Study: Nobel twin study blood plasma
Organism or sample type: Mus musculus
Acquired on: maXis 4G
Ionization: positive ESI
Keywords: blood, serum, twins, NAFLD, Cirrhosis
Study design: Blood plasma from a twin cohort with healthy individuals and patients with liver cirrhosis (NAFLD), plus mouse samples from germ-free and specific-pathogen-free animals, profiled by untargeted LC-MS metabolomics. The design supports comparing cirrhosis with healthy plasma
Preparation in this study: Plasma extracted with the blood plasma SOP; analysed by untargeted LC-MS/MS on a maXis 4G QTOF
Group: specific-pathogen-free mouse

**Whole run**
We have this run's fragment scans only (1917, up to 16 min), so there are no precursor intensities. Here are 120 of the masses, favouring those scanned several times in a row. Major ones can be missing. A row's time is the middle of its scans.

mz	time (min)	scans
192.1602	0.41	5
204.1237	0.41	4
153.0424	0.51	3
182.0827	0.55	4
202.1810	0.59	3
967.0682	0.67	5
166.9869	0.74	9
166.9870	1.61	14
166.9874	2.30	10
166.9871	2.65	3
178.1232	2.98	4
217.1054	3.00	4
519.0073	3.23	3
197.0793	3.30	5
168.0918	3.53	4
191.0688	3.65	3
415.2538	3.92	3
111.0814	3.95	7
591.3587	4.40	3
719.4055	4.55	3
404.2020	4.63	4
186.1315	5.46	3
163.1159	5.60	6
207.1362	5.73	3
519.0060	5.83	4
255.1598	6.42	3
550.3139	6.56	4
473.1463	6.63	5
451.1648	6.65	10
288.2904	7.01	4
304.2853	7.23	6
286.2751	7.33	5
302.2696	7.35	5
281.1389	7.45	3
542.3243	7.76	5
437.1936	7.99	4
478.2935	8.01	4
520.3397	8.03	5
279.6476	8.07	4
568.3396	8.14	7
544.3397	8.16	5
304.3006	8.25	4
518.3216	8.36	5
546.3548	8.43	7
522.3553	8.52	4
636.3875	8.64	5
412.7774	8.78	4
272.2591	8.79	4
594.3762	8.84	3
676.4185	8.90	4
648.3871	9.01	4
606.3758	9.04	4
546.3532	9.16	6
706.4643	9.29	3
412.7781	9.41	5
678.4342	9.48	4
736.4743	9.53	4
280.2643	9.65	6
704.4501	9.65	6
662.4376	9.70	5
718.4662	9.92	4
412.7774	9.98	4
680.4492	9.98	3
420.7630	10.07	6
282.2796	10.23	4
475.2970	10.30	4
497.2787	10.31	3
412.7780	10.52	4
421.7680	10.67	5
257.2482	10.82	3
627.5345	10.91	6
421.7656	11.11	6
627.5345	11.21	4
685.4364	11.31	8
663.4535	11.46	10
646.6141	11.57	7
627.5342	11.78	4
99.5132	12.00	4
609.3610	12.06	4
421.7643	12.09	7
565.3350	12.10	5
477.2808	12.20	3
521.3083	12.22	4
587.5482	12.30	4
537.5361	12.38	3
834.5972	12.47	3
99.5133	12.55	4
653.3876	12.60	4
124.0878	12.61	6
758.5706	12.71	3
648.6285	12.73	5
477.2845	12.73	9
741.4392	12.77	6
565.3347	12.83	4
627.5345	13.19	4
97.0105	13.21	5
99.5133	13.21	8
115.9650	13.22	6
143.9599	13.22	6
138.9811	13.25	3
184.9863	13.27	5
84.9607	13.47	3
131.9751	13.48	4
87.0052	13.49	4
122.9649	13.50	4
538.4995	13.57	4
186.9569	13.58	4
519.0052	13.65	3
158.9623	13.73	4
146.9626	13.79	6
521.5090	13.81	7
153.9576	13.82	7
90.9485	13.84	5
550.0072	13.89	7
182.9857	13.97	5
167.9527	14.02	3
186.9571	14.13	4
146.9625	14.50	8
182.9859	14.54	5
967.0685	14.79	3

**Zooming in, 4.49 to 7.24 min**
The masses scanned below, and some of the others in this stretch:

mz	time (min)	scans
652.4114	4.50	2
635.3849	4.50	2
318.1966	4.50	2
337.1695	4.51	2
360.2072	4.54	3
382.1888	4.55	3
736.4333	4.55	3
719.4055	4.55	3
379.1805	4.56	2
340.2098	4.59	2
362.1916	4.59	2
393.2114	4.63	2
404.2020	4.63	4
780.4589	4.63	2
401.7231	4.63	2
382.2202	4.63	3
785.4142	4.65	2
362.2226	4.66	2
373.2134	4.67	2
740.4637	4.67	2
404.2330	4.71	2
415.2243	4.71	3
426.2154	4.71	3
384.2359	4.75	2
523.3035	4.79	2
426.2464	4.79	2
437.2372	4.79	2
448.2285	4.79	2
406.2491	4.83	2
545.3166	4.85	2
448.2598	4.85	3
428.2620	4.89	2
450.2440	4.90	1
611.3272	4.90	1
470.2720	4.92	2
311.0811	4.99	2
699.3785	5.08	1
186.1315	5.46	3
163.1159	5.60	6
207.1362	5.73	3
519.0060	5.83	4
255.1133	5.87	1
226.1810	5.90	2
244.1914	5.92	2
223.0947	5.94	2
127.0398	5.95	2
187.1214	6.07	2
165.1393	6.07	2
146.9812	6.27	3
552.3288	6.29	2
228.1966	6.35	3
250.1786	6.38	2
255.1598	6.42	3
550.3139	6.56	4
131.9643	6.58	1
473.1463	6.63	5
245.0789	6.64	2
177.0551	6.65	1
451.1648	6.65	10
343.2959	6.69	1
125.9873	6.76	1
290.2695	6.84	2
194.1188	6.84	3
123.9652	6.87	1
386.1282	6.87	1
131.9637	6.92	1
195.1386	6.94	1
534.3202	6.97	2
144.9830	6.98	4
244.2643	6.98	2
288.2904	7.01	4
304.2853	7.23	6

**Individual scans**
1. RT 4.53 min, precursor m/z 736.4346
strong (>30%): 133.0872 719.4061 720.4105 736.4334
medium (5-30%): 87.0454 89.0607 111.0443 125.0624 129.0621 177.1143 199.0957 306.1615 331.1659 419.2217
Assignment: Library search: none. Formula: undetermined. Fragments with one fitting formula: 133.0872 C6H13O3+, 89.0607 C4H9O2+, 87.0454 C4H7O2+. Commonly read as 133.0872 (polyethylene glycol unit), 89.0607 (polyethylene glycol unit), though other structures fit.

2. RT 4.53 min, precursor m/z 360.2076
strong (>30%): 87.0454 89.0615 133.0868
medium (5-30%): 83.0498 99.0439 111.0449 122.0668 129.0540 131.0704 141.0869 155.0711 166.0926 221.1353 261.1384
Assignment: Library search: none. Formula: undetermined. Fragments with one fitting formula: 133.0868 C6H13O3+, 111.0449 C6H7O2+, 87.0454 C4H7O2+, 83.0498 C5H7O+. Commonly read as 133.0868 (polyethylene glycol unit), though other structures fit.

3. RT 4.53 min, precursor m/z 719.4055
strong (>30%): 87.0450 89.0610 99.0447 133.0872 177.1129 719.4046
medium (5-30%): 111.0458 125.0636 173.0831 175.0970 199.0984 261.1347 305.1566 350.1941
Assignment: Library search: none. Formula: undetermined. Fragments with one fitting formula: 133.0872 C6H13O3+, 99.0447 C5H7O2+, 89.0610 C4H9O2+, 87.0450 C4H7O2+. Commonly read as 133.0872 (polyethylene glycol unit), 89.0610 (polyethylene glycol unit), though other structures fit.

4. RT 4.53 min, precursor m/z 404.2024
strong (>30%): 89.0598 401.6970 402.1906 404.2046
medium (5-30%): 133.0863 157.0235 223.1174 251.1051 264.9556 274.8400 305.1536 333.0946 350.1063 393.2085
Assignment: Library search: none. Formula: undetermined. Fragments with one fitting formula: 89.0598 C4H9O2+. Commonly read as 89.0598 (polyethylene glycol unit), though other structures fit.

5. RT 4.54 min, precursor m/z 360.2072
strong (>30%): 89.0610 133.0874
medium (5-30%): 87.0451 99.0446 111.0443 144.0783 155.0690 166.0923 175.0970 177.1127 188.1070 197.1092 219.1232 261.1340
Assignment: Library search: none. Formula: undetermined. Fragments with one fitting formula: 133.0874 C6H13O3+, 89.0610 C4H9O2+, 87.0451 C4H7O2+. Commonly read as 133.0874 (polyethylene glycol unit), 89.0610 (polyethylene glycol unit), though other structures fit.

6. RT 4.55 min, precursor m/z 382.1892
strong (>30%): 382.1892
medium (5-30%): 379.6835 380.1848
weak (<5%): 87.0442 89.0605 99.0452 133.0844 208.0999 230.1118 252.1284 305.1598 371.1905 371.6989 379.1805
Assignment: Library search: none. Formula: undetermined. Fragments with one fitting formula: 99.0452 C5H7O2+, 89.0605 C4H9O2+, 87.0442 C4H7O2+. Commonly read as 89.0605 (polyethylene glycol unit), though other structures fit.

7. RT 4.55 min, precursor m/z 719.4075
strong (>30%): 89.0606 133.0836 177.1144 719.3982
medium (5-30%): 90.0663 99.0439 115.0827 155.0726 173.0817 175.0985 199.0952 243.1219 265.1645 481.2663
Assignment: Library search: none. Formula: undetermined. Fragments with one fitting formula: 89.0606 C4H9O2+. Commonly read as 89.0606 (polyethylene glycol unit), though other structures fit.

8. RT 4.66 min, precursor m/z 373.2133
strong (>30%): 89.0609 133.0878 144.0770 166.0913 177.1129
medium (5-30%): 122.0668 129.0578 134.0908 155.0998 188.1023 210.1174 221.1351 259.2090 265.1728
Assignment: Likely magnesium adduct ion: MgC11H33N4O8+. Confidence 0.58.

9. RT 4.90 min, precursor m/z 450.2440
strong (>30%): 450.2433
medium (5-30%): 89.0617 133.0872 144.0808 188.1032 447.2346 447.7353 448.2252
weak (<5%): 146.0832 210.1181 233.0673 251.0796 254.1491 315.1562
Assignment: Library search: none. Formula: undetermined. Fragments with one fitting formula: 144.0808 C10H10N+, 133.0872 C6H13O3+. Commonly read as 133.0872 (polyethylene glycol unit), though other structures fit.

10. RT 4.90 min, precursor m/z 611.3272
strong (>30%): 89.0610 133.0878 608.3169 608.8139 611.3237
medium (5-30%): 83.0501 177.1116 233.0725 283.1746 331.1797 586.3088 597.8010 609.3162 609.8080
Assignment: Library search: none. Formula: undetermined. Fragments with one fitting formula: 89.0610 C4H9O2+, 83.0501 C5H7O+. Commonly read as 89.0610 (polyethylene glycol unit), though other structures fit.

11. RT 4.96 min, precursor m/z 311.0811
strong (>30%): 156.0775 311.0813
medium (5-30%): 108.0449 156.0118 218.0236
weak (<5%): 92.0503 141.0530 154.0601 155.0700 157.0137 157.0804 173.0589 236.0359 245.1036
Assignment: [M+H]+, C12H14N4O4S, n1c(OC)cc(NS(=O)(=O)c2ccc(N)cc2)nc1OC, Sulfadimethoxine [level 2] The spectrum does not separate it from Sulfadoxine (COc1ncnc(NS(=O)(=O)c2ccc(N)cc2)c1OC).
Assigned peaks: 92.0503 C6H6N+ | 108.0449 C6H6NO+ | 156.0118 C6H6NO2S+ (C6H9N3O2 lost) | 156.0775 C6H10N3O2+ (C6H5NO2S lost) | 218.0236 C6H8N3O4S+ (C6H7N lost) | 245.1036 C12H13N4O2+ (H2O2S lost) | 311.0813 C12H15N4O4S+ (precursor)

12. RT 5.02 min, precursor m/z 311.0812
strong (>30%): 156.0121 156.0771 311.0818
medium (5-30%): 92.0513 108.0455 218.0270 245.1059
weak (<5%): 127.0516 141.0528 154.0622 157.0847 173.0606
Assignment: C12H14N4O4S, [M+H]+: Sulfadimethoxine or an isomer (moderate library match). COc1cc(NS(=O)(=O)c2ccc(N)cc2)nc(OC)n1 Alternative with the same formula: Sulfadoxine (COc1ncnc(NS(=O)(=O)c2ccc(N)cc2)c1OC).
Assigned peaks: 108.0455 C6H6NO+ | 127.0516 C5H7N2O2+ (C7H8N2O2S lost) | 154.0622 C6H8N3O2+ (C6H7NO2S lost) | 156.0121 C6H6NO2S+ (C6H9N3O2 lost) | 156.0771 C6H10N3O2+ (C6H5NO2S lost) | 245.1059 C12H13N4O2+ (H2O2S lost) | 311.0818 C12H15N4O4S+ (precursor)

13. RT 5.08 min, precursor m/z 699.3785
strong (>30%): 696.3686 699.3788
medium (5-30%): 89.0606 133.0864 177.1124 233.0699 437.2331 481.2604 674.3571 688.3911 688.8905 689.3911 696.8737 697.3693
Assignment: Tentative composition C30H60NaO16+. This ion alone may not settle the call.

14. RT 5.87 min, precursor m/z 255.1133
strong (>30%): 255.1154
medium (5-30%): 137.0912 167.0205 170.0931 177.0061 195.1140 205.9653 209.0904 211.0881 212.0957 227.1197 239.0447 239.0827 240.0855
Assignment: Tentative composition C15H15N2O2+.

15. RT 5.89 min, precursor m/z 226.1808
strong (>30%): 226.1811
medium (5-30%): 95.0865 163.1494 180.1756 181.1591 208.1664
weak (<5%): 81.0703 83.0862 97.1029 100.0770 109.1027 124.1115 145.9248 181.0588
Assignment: The ion is C13H24NO2+. Confidence 0.99.
Assigned peaks: 81.0703 C6H9+ (C7H15NO2 lost) | 83.0862 C6H11+ (C7H13NO2 lost) | 95.0865 C7H11+ (C6H13NO2 lost) | 100.0770 C5H10NO+ (C8H14O lost) | 109.1027 C8H13+ (C5H11NO2 lost) | 163.1494 C12H19+ (CH5NO2 lost) | 180.1756 C12H22N+ (CH2O2 lost) | 181.1591 C12H21O+ (CH3NO lost) | 226.1811 C13H24NO2+ (precursor)

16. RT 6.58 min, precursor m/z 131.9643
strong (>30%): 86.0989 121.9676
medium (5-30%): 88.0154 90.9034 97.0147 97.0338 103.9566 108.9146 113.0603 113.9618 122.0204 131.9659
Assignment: Reads as inorganic or metal-containing ion. Confidence 0.80.

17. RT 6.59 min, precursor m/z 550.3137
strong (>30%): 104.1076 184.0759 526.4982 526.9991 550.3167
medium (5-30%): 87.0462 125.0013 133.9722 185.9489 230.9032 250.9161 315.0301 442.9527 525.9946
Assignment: Tentative composition C26H49NO9P+.

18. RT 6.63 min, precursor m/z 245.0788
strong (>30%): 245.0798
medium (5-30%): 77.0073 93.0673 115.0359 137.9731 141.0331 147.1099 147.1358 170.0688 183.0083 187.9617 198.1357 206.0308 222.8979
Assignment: Tentative composition C12H14NaO4+. This ion alone may not settle the call.

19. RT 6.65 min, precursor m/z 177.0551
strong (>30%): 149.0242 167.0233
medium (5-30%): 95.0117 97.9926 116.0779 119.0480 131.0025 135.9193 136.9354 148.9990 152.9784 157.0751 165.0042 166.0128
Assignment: The ion is C10H9O3+. This scan alone may not settle the call. Much of the strong signal is not assigned to this ion.

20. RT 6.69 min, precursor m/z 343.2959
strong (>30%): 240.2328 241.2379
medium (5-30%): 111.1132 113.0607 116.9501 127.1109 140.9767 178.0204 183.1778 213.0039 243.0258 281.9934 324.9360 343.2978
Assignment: Tentative composition C19H39N2O3+. Confidence 0.89. Likely class: Carboxylic acids and derivatives.
Assigned peaks: 113.0607 C6H9O2+ | 240.2328 C15H30NO+ (C4H9NO2 lost) | 343.2978 C19H39N2O3+ (precursor)

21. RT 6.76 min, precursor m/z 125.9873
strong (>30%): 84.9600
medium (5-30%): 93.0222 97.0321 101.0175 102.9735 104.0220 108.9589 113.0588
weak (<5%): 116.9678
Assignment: Reads as inorganic or metal-containing ion. Confidence 0.80.

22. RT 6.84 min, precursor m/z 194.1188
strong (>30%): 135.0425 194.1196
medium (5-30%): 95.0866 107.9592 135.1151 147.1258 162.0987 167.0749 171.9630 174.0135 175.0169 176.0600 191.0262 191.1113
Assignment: Tentative composition C11H16NO2+. This scan alone may not settle the call.

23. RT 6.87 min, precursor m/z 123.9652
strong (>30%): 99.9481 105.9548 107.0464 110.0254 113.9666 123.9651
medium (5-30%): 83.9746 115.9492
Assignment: Reads as inorganic or metal-containing ion. Confidence 0.65.

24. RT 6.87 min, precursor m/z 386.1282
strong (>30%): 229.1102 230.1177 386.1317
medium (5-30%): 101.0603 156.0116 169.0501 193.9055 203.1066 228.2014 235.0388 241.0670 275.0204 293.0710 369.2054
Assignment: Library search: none. Formula: undetermined. Fragments with one fitting formula: 101.0603 C5H9O2+.

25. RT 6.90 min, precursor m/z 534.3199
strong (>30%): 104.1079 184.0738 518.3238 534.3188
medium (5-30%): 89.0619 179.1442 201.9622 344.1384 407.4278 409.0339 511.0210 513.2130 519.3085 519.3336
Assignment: Tentative composition C26H49NO8P+.

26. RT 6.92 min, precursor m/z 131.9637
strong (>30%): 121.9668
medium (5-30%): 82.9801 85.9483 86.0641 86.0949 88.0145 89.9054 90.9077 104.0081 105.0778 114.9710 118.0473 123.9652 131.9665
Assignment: Reads as inorganic or metal-containing ion. This scan alone may not settle the call. Confidence 0.78.

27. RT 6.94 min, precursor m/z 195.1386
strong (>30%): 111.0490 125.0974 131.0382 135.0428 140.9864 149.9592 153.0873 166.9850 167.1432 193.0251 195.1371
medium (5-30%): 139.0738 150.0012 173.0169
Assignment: Tentative composition C12H19O2+. This scan alone may not settle the call.

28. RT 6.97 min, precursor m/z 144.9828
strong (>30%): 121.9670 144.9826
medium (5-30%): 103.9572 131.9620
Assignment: Reads as inorganic or metal-containing ion. Confidence 0.80.

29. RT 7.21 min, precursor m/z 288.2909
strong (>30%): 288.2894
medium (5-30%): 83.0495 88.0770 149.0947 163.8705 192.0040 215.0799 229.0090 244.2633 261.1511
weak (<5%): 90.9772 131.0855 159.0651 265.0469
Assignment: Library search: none. Formula: undetermined. Fragments with one fitting formula: 88.0770 C4H10NO+.

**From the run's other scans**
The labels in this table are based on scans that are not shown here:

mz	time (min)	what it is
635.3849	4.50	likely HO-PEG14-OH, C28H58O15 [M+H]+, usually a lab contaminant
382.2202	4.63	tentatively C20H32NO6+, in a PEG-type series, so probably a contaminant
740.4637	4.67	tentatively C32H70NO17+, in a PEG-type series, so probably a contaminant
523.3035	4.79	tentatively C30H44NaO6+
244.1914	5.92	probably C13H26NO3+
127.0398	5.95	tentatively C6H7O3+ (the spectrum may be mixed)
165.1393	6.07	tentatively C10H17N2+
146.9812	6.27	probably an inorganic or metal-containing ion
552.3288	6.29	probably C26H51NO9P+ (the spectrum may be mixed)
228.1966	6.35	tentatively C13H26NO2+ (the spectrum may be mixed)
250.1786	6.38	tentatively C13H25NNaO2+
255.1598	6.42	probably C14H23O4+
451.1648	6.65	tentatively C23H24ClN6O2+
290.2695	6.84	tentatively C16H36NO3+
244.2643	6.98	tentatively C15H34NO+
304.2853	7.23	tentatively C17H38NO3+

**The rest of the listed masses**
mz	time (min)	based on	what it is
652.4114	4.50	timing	probably [M+NH4]+ of the molecule that gives 635.3849 (likely HO-PEG14-OH), usually a lab contaminant
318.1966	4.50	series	likely a PEG-type polymer or detergent, one of a series 44.026 Da apart in neutral mass
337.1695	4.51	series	likely a PEG-type polymer or detergent, one of a series 44.026 Da apart in neutral mass
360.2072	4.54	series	likely a PEG-type polymer or detergent, one of a series 44.026 Da apart in neutral mass
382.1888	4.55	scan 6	unknown
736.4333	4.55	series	likely a PEG-type polymer or detergent, one of a series 44.026 Da apart in neutral mass
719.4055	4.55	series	likely a PEG-type polymer or detergent, one of a series 44.026 Da apart in neutral mass
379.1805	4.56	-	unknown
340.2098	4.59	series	likely a PEG-type polymer or detergent, one of a series 44.026 Da apart in neutral mass
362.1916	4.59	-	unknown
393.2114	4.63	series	likely a PEG-type polymer or detergent, one of a series 44.026 Da apart in neutral mass
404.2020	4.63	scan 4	unknown
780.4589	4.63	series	likely a PEG-type polymer or detergent, one of a series 44.026 Da apart in neutral mass
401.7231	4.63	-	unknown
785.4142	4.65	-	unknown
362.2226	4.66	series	likely a PEG-type polymer or detergent, one of a series 44.026 Da apart in neutral mass
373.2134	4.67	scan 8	probably a magnesium adduct ion
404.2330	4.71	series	likely a PEG-type polymer or detergent, one of a series 44.026 Da apart in neutral mass
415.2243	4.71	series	likely a PEG-type polymer or detergent, one of a series 44.026 Da apart in neutral mass
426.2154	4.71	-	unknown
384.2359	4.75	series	likely a PEG-type polymer or detergent, one of a series 44.026 Da apart in neutral mass
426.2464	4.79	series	likely a PEG-type polymer or detergent, one of a series 44.026 Da apart in neutral mass
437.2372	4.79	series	likely a PEG-type polymer or detergent, one of a series 44.026 Da apart in neutral mass
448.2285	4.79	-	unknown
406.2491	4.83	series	likely a PEG-type polymer or detergent, one of a series 44.026 Da apart in neutral mass
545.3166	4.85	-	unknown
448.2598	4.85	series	likely a PEG-type polymer or detergent, one of a series 44.026 Da apart in neutral mass
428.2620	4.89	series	likely a PEG-type polymer or detergent, one of a series 44.026 Da apart in neutral mass
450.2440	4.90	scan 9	unknown
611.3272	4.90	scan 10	unknown
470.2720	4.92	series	likely a PEG-type polymer or detergent, one of a series 44.026 Da apart in neutral mass
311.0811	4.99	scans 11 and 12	putatively Sulfadimethoxine or an isomer, C12H14N4O4S [M+H]+, often an added standard
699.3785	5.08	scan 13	tentatively C30H60NaO16+
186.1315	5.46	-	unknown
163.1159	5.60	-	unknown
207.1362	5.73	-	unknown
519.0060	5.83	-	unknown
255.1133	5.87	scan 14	tentatively C15H15N2O2+
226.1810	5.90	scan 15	C13H24NO2+
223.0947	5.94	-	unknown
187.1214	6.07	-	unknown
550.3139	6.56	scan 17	tentatively C26H49NO9P+
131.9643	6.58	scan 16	probably an inorganic or metal-containing ion
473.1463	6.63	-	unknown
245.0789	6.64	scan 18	tentatively C12H14NaO4+
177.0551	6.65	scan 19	probably C10H9O3+ (the spectrum may be mixed)
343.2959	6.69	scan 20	tentatively C19H39N2O3+
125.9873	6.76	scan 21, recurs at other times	probably an inorganic or metal-containing ion (perhaps background, or a peak's tail)
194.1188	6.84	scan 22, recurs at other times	tentatively C11H16NO2+ (perhaps background, or a peak's tail)
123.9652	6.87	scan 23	probably an inorganic or metal-containing ion
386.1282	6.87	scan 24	unknown
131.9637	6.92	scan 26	probably an inorganic or metal-containing ion
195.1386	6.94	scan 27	tentatively C12H19O2+
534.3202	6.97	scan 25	tentatively C26H49NO8P+
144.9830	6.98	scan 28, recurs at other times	probably an inorganic or metal-containing ion (perhaps background, or a peak's tail)
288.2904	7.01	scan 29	unknown

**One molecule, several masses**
- At 4.50 min, 2 masses probably come from one molecule, likely HO-PEG14-OH (C28H58O15), usually a lab contaminant: 635.3849 [M+H]+ and 652.4114 [M+NH4]+.